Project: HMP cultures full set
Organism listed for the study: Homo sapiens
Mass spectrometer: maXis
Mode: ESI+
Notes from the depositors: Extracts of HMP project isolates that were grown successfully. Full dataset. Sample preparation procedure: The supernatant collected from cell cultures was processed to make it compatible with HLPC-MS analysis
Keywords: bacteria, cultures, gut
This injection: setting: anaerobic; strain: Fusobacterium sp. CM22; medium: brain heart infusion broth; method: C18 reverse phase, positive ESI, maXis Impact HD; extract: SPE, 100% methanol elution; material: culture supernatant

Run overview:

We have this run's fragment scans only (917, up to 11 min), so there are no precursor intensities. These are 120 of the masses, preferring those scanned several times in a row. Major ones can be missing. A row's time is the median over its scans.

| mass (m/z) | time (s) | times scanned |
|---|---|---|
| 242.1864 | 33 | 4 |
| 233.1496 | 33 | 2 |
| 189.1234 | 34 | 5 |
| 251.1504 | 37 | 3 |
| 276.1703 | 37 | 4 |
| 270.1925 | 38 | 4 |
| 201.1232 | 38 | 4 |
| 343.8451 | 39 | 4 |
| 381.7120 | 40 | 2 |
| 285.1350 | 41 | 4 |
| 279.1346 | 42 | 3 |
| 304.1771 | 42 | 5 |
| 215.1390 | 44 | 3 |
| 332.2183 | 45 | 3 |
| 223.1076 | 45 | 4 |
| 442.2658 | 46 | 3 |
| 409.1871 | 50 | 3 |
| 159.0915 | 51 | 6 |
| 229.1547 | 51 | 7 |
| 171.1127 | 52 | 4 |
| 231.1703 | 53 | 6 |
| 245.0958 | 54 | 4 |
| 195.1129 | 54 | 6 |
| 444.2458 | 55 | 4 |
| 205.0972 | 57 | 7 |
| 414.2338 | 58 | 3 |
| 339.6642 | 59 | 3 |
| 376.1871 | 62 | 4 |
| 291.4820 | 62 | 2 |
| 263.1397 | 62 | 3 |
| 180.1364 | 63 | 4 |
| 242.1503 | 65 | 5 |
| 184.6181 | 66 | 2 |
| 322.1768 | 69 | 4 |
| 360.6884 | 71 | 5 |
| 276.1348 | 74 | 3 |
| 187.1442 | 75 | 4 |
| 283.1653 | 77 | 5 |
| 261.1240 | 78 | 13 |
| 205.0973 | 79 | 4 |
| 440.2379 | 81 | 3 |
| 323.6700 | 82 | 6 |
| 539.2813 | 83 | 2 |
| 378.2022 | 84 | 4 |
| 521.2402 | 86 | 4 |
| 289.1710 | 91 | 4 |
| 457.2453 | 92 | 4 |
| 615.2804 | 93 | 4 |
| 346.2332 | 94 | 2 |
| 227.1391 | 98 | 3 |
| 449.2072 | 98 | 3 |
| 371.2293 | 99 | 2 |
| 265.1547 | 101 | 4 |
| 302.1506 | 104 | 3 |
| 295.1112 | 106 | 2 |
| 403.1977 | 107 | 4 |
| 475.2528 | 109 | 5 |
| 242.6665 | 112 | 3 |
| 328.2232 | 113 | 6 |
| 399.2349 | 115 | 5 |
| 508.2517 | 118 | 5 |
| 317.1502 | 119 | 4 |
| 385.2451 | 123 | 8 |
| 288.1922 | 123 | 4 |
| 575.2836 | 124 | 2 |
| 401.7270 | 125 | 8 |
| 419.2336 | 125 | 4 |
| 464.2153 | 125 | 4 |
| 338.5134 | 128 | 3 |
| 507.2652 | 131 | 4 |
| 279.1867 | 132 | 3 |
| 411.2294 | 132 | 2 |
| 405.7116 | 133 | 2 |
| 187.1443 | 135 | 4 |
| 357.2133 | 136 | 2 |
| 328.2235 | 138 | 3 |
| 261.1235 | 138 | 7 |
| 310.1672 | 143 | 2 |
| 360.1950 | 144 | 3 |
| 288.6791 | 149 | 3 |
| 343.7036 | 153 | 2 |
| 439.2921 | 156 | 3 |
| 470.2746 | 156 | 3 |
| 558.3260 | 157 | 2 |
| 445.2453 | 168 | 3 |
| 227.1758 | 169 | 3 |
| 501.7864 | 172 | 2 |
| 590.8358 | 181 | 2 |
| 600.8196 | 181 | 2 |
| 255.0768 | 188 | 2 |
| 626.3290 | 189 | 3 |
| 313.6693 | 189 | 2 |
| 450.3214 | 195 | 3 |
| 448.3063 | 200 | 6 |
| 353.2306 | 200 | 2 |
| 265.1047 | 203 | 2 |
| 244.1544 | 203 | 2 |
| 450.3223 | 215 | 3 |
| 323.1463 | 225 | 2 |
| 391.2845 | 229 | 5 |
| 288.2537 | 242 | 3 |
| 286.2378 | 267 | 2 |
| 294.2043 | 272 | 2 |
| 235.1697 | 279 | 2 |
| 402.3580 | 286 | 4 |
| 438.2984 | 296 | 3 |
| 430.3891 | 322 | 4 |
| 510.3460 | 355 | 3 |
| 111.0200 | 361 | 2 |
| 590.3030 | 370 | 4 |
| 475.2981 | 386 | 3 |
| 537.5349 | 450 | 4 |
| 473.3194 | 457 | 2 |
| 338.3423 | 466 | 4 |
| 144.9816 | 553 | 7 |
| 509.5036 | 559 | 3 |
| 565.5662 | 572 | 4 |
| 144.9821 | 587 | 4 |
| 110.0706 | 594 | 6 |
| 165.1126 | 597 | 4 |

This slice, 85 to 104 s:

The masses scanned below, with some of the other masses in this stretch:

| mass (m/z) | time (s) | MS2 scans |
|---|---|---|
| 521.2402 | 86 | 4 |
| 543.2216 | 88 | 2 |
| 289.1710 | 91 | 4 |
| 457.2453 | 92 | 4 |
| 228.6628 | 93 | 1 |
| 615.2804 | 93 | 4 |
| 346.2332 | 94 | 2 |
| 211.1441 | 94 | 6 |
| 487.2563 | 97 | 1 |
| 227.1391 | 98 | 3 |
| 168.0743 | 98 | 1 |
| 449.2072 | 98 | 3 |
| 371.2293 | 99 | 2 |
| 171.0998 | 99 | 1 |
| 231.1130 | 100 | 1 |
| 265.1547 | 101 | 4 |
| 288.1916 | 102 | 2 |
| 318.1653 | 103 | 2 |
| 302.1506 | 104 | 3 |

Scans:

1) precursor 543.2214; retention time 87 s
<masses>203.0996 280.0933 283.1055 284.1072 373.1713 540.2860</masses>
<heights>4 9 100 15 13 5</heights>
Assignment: Ion formula C28H32N4NaO6+; adduct and structure open.

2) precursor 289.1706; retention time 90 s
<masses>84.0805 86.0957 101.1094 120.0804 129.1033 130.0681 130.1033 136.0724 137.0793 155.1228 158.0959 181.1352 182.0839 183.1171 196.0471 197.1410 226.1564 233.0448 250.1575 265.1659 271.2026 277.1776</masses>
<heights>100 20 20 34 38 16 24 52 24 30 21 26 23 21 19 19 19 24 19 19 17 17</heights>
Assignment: By mass alone: 158.0959 C11H12N+, 86.0957 C5H12N+, 84.0805 C5H10N+.

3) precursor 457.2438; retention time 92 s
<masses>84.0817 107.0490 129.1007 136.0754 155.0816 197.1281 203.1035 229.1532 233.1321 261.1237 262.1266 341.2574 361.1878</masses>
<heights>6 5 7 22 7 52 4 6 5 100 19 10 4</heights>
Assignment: Ion formula C24H33N4O5+; adduct and structure open.

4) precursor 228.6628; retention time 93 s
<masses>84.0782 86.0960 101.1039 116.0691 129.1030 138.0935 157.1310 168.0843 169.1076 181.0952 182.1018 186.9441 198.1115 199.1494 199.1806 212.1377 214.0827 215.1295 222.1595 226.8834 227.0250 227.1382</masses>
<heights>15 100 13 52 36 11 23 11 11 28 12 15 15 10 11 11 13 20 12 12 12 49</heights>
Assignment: No annotation.

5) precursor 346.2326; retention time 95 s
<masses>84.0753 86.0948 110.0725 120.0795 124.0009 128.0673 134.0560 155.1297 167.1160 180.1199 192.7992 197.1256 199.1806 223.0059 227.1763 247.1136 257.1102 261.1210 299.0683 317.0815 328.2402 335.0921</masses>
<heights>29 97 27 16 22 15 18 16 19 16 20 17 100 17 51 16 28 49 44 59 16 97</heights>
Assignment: Tentative composition C16H32N3O5+. This scan alone may not settle the call. Much of the strong signal is not assigned to this ion.

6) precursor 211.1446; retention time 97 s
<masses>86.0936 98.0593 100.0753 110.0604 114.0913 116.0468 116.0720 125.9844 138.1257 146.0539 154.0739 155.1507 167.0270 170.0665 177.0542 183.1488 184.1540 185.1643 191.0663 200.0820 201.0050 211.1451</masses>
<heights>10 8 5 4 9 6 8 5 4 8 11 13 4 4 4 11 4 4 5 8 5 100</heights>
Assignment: Neutral losses: CO to 183.1488. By mass alone: 114.0913 C6H12NO+, 100.0753 C5H10NO+, 98.0593 C5H8NO+.

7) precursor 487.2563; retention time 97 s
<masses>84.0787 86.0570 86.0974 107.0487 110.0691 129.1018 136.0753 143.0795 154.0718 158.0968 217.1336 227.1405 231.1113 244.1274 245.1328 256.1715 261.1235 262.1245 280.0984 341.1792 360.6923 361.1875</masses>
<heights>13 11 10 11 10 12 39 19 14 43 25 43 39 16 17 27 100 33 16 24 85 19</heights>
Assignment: By mass alone: 136.0753 C8H10NO+, 129.1018 C6H13N2O+, 107.0487 C7H7O+.

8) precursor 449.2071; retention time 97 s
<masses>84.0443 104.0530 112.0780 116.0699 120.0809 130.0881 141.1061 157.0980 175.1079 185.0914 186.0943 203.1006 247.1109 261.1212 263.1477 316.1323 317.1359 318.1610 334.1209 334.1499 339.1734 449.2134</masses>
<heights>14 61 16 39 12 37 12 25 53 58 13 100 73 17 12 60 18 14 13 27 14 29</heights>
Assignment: Ion formula C18H33N4O7S+; adduct and structure open.
Fragment ions:
- 339.1734 C17H27N2O3S+
- 334.1499 C17H22N2O5+•
- 334.1209 C16H20N3O3S+
- 318.1610 C17H24N3OS+
- 263.1477 C12H23O6+
- 247.1109 C10H19N2O3S+
- 185.0914 C8H13N2O3+
- 175.1079 C7H15N2O3+
- 116.0699 C5H10NO2+
- 104.0530 C4H10NS+
- 84.0443 C4H6NO+

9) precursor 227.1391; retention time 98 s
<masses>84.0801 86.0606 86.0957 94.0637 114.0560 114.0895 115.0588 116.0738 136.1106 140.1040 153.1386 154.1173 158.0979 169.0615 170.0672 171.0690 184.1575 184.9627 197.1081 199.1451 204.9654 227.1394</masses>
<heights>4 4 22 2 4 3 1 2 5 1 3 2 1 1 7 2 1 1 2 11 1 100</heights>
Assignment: C11H19N2O3+; most likely C11H18N2O3 as [M+H]+. No structure assigned. This scan alone may not settle the call.
Fragment ions:
- 227.1394 C11H19N2O3+ (precursor)
- 170.0672 C7H10N2O3+•
- 153.1386 C9H17N2+ loss of C2H2O3
- 136.1106 C9H14N+ loss of C2H5NO3
- 94.0637 C6H8N+
- 86.0957 C5H12N+
- 86.0606 C4H8NO+
- 84.0801 C5H10N+
Candidates for C11H18N2O3 [M+H]+, with the chance of each:
- cyclo(L-Leu-L-4-Hyp), CC(C)CC1NC(=O)C2CC(O)CN2C1=O: 0.10
- cyclo(2-Hydroxy-Pro-Leu), CC(C)CC1NC(=O)C2(O)CCCN2C1=O: 0.05
- none of these: 0.85

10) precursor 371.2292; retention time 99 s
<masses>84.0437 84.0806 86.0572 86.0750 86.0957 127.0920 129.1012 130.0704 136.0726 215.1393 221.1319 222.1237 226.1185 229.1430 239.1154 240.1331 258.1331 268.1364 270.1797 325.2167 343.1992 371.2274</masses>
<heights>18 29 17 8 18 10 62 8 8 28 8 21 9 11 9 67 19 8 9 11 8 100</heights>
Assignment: Tentative composition C17H31N4O5+. This scan alone may not settle the call.
Fragment ions:
- 371.2274 C17H31N4O5+ (precursor)
- 270.1797 C13H24N3O3+
- 258.1331 C12H20NO5+
- 240.1331 C11H18N3O3+
- 229.1430 C12H21O4+
- 226.1185 C10H16N3O3+
- 222.1237 C11H16N3O2+
- 129.1012 C6H13N2O+
- 86.0957 C5H12N+
- 84.0806 C5H10N+
- 84.0437 C4H6NO+

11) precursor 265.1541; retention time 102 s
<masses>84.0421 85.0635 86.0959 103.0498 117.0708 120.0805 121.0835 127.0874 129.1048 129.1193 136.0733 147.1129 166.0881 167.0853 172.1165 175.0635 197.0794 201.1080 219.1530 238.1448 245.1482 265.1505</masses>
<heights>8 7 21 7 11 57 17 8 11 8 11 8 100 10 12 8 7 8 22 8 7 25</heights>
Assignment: Tentative composition C14H21N2O3+. Much of the strong signal is not assigned to this ion.

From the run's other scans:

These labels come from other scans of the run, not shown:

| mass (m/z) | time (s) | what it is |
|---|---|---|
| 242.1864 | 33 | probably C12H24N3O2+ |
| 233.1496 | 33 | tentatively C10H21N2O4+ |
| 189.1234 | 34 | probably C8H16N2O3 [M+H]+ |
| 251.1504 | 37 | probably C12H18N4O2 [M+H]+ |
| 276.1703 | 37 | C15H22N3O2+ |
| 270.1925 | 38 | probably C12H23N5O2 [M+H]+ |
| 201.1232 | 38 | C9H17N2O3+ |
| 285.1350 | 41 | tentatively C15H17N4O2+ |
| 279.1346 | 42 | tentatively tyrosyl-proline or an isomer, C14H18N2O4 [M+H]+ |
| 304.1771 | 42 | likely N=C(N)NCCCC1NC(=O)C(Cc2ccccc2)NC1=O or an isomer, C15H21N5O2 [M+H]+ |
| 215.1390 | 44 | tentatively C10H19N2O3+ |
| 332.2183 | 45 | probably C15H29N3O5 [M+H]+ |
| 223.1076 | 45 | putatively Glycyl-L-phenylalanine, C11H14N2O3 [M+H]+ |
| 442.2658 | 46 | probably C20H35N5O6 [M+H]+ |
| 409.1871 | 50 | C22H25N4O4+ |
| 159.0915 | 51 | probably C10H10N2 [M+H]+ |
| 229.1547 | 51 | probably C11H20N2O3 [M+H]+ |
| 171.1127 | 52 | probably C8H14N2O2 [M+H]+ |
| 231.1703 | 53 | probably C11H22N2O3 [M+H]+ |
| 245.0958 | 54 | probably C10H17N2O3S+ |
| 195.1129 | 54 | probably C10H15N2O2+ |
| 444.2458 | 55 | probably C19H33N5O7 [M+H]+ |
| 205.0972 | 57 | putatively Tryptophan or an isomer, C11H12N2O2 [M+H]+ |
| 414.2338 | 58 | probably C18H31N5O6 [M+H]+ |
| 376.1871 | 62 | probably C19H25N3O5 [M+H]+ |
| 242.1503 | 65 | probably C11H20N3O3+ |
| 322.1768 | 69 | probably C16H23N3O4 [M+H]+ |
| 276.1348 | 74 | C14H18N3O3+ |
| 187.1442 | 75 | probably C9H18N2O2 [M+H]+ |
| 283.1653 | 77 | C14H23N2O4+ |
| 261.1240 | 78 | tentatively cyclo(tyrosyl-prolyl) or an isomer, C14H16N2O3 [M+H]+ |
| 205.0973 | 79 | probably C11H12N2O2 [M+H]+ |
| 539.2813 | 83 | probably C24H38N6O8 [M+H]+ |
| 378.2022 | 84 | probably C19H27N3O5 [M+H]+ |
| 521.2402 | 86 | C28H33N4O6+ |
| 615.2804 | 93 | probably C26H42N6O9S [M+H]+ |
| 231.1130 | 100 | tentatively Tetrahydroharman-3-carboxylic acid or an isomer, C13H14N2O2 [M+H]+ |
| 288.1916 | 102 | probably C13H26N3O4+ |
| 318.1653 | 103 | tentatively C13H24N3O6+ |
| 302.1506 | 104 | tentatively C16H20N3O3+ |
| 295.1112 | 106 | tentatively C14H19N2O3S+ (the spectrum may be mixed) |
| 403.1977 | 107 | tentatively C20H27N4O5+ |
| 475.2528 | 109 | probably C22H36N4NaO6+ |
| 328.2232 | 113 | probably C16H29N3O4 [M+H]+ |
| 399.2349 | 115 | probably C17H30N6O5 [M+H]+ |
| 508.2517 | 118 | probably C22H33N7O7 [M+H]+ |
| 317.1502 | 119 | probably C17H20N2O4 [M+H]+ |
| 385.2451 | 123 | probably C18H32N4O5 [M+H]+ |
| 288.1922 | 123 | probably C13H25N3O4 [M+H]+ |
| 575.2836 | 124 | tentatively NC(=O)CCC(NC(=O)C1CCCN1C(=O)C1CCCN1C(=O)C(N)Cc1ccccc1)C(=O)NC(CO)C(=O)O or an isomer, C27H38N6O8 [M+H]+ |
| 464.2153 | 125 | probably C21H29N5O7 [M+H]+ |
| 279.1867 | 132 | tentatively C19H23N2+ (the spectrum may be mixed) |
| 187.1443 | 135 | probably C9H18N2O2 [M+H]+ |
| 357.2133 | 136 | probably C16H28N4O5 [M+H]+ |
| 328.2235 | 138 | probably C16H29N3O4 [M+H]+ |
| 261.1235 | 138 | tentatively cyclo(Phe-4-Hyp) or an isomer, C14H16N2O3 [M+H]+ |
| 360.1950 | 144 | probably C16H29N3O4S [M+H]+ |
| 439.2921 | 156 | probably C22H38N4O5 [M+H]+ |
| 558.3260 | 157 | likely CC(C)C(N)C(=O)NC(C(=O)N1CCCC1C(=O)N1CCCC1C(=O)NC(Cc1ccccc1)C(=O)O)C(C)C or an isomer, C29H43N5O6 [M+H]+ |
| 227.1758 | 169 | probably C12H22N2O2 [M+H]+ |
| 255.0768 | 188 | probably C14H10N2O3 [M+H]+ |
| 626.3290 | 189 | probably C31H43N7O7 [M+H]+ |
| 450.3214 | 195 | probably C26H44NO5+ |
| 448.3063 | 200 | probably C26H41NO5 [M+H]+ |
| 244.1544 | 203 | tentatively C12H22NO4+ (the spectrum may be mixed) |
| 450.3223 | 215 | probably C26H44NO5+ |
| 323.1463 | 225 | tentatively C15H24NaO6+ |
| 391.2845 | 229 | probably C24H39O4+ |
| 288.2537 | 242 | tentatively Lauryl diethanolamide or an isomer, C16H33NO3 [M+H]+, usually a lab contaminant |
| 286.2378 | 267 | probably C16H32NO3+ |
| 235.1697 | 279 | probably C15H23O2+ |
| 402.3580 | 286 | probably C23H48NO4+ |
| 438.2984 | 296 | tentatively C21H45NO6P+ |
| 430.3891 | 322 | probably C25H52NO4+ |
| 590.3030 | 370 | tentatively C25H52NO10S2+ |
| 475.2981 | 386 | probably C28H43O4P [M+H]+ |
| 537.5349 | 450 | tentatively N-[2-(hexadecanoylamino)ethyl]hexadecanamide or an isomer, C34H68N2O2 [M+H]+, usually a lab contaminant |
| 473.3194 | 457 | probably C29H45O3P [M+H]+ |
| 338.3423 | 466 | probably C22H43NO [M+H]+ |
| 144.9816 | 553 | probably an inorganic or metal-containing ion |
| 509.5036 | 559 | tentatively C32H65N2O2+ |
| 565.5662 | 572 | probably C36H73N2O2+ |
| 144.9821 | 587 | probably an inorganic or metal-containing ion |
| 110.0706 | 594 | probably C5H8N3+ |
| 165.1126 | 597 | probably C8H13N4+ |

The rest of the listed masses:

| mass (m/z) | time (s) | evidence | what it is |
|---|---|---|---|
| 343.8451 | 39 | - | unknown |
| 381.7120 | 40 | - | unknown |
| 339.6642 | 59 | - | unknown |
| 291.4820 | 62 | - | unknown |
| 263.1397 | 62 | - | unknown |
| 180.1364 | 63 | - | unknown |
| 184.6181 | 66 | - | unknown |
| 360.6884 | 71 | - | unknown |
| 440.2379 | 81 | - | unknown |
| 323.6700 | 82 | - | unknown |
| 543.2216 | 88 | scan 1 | probably C28H32N4NaO6+ |
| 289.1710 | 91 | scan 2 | unknown |
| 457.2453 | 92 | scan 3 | probably C24H33N4O5+ |
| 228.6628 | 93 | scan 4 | unknown |
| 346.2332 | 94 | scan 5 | tentatively C16H32N3O5+ (the spectrum may be mixed) |
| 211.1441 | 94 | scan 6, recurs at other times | unknown (perhaps background, or a peak's tail) |
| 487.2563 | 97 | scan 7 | unknown |
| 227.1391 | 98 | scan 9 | probably C11H18N2O3 [M+H]+ |
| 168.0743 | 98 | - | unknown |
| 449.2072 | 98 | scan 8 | C18H33N4O7S+ |
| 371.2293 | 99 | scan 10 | tentatively C17H31N4O5+ |
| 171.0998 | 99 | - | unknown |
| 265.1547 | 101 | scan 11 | tentatively C14H21N2O3+ (the spectrum may be mixed) |
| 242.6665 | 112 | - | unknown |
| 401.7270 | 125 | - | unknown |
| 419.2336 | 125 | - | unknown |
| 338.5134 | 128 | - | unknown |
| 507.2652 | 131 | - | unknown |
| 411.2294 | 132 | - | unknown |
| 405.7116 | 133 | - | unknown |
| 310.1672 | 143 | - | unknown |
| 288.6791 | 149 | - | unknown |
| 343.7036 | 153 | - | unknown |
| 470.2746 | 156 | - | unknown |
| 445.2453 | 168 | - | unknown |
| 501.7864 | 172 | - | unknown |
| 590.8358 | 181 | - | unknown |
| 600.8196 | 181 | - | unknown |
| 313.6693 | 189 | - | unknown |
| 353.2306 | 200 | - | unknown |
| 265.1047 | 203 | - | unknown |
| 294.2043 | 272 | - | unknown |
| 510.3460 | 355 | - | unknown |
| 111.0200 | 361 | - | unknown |